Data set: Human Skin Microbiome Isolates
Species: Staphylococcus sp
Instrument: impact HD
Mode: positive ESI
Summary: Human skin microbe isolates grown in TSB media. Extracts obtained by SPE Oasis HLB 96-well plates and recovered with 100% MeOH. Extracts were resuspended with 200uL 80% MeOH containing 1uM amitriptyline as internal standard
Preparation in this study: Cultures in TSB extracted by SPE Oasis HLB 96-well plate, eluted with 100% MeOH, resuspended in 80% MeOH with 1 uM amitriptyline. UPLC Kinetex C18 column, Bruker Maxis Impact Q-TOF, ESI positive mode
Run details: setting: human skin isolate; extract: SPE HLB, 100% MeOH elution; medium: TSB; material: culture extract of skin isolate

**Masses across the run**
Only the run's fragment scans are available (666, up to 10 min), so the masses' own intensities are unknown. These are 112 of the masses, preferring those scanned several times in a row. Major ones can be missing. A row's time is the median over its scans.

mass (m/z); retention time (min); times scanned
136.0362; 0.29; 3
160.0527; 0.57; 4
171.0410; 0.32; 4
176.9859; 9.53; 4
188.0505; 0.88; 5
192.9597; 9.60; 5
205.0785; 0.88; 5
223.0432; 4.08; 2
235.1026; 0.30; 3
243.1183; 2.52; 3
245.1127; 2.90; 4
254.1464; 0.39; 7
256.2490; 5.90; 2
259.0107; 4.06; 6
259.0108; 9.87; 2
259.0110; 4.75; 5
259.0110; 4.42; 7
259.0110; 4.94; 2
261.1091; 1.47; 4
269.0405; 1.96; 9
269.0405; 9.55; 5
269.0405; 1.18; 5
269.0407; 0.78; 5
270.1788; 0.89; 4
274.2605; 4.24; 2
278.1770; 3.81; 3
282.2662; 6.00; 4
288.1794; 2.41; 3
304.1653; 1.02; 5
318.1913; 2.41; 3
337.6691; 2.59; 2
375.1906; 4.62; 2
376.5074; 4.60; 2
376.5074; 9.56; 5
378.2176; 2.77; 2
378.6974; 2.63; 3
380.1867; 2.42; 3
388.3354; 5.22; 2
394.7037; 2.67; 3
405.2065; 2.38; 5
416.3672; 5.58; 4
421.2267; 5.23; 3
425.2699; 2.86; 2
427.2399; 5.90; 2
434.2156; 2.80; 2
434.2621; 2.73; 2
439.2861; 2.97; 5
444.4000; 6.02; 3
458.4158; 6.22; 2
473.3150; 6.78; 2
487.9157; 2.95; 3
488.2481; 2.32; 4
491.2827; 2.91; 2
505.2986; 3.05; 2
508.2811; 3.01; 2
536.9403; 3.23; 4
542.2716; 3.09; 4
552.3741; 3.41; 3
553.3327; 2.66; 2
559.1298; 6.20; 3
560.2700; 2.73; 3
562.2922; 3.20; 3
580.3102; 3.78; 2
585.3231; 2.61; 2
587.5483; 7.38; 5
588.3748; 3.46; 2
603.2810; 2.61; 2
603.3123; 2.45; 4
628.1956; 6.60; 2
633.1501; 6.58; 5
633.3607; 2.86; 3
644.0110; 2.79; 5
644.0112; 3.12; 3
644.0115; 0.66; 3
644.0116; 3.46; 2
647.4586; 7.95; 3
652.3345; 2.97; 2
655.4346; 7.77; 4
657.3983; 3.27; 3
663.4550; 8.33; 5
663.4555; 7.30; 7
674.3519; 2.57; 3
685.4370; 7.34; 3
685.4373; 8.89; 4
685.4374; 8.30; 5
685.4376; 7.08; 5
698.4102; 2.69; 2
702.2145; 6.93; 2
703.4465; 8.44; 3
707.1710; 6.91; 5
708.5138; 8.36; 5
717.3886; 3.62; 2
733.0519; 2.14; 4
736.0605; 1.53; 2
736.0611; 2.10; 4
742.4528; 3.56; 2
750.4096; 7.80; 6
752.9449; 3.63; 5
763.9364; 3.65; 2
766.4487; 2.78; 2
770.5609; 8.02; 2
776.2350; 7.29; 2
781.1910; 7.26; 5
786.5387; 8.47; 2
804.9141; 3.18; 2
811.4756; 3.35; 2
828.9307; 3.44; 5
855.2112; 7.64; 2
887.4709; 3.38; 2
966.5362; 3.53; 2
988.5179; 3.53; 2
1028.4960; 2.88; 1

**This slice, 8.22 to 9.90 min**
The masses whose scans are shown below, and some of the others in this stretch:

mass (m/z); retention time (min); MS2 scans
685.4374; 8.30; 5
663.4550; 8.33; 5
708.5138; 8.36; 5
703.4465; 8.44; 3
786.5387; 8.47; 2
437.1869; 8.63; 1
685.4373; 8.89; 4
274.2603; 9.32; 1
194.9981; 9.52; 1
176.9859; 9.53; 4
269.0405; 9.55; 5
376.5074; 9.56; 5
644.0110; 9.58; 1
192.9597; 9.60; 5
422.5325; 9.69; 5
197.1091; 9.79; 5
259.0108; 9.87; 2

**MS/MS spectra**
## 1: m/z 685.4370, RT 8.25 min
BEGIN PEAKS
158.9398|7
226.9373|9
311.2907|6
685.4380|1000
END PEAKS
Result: The ion is C42H63NaO4P+. Another ion of the same compound would help confirm this.

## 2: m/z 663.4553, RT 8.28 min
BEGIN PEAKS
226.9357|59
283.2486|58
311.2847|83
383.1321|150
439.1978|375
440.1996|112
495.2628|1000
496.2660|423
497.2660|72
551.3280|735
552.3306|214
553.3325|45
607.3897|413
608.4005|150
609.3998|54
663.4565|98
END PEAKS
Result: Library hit: Tris(2,4-di-tert-butylphenyl)phosphate; C42H63O4P; [M+H]+; C(C)(C)(C)c1cc(C(C)(C)C)ccc1OP(=O)(Oc1ccc(C(C)(C)C)cc1C(C)(C)C)Oc1ccc(C(C)(C)C)cc1C(C)(C)C. Compound class: Organic acids and derivatives > Organic phosphoric acids and derivatives.
Peak assignments: 551.3280 C34H48O4P+; 607.3897 C38H56O4P+ (loss of C4H8); 608.4005 C38H57O4P+•; 663.4565 precursor

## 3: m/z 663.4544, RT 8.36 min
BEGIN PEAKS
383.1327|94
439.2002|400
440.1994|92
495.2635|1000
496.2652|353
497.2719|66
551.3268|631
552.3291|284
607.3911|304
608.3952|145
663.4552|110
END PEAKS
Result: Neutral formula C42H63O4P ([M+H]+); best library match Tris(2,4-di-tert-butylphenyl)phosphate, SMILES CC(C)(C)c1ccc(OP(=O)(Oc2ccc(C(C)(C)C)cc2C(C)(C)C)Oc2ccc(C(C)(C)C)cc2C(C)(C)C)c(C(C)(C)C)c1. Belongs to Organic acids and derivatives > Organic phosphoric acids and derivatives.
Peak assignments: 551.3268 C34H48O4P+; 607.3911 C38H56O4P+ (loss of C4H8); 663.4552 precursor

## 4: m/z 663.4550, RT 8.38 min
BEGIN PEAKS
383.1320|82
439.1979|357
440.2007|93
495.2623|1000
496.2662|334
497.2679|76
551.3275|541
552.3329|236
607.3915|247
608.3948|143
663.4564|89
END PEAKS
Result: The ion is C42H64O4P+. This scan alone may not settle the call.

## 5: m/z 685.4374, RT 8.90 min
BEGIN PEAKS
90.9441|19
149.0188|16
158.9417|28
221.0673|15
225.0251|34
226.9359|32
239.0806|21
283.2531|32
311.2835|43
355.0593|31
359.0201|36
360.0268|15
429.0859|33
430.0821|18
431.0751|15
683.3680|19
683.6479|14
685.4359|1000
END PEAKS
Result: The ion is C42H63NaO4P+. Another ion of the same compound would help confirm this.

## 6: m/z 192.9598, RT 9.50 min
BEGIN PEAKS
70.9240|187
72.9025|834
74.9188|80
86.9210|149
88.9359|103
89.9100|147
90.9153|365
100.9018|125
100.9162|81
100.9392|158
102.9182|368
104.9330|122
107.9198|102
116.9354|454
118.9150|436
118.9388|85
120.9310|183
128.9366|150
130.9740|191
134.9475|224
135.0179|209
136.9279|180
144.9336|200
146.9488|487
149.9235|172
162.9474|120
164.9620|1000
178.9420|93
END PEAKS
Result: Reads as inorganic or metal-containing ion. (p = 0.80)

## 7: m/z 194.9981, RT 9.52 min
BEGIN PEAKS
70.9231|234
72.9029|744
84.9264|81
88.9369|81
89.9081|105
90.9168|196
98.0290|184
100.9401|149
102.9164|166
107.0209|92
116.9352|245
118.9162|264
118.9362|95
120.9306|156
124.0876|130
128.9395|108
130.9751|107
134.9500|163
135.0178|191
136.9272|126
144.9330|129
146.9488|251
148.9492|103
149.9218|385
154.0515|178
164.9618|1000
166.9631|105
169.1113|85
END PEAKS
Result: Reads as inorganic or metal-containing ion. (p = 0.80)

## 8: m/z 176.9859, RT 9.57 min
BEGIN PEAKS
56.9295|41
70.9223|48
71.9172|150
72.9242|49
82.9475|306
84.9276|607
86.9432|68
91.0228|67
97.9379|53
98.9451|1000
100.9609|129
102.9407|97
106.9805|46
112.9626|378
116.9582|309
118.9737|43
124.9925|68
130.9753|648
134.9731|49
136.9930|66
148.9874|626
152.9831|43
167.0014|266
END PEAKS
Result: Reads as inorganic or metal-containing ion. (p = 0.80)

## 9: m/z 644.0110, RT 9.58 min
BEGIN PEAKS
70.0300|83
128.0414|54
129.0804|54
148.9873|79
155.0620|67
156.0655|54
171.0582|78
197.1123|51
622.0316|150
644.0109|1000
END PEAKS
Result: Reads as inorganic or metal-containing ion. This scan alone may not settle the call. (p = 0.78)

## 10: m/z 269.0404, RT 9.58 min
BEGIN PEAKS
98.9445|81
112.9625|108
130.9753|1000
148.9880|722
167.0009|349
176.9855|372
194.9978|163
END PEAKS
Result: Reads as inorganic or metal-containing ion. (p = 0.80)

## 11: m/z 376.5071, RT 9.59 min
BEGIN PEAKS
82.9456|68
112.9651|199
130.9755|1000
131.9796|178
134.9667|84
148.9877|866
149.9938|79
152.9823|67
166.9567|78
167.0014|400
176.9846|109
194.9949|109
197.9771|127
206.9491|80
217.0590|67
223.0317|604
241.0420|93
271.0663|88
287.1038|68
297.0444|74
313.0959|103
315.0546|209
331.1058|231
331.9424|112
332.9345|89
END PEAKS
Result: Reads as inorganic or metal-containing ion. This scan alone may not settle the call. (p = 0.78)

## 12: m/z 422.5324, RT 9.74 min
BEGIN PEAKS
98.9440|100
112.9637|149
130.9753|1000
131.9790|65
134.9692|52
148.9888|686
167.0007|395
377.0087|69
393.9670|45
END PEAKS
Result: Reads as inorganic or metal-containing ion. (p = 0.80)

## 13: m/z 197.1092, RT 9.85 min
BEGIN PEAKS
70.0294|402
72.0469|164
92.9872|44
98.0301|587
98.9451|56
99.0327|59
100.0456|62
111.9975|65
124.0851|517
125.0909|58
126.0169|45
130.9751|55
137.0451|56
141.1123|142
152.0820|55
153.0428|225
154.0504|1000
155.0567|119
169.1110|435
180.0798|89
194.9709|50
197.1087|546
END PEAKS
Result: Reads as inorganic or metal-containing ion. This scan alone may not settle the call. (p = 0.78)

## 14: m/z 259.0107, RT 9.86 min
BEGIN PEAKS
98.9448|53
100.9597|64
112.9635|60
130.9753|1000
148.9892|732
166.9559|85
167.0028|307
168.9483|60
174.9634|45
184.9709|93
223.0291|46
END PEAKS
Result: Reads as inorganic or metal-containing ion. This scan alone may not settle the call. (p = 0.78)

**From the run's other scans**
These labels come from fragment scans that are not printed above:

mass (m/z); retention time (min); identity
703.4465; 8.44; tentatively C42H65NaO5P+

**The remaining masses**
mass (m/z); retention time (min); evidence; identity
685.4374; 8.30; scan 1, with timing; probably [M+Na]+ of the molecule that gives 663.4550 (putatively Tris(2,4-di-tert-butylphenyl)phosphate), usually a lab contaminant
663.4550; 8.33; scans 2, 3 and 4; putatively Tris(2,4-di-tert-butylphenyl)phosphate, C42H63O4P [M+H]+, usually a lab contaminant
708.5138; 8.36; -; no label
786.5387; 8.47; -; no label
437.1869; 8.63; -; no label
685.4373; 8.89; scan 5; probably C42H63NaO4P+
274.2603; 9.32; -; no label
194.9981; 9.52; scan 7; probably an inorganic or metal-containing ion
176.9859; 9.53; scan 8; probably an inorganic or metal-containing ion
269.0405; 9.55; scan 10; probably an inorganic or metal-containing ion
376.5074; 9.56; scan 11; probably an inorganic or metal-containing ion
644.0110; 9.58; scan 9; probably an inorganic or metal-containing ion
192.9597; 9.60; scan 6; probably an inorganic or metal-containing ion
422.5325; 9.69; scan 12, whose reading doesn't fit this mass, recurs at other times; no label (perhaps background, or a peak's tail)
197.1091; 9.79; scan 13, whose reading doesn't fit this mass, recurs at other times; no label (perhaps background, or a peak's tail)
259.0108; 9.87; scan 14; probably an inorganic or metal-containing ion

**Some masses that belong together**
- At 8.33 min, 2 masses probably come from one molecule, putatively Tris(2,4-di-tert-butylphenyl)phosphate (C42H63O4P), usually a lab contaminant: 663.4550 [M+H]+ and 685.4374 [M+Na]+.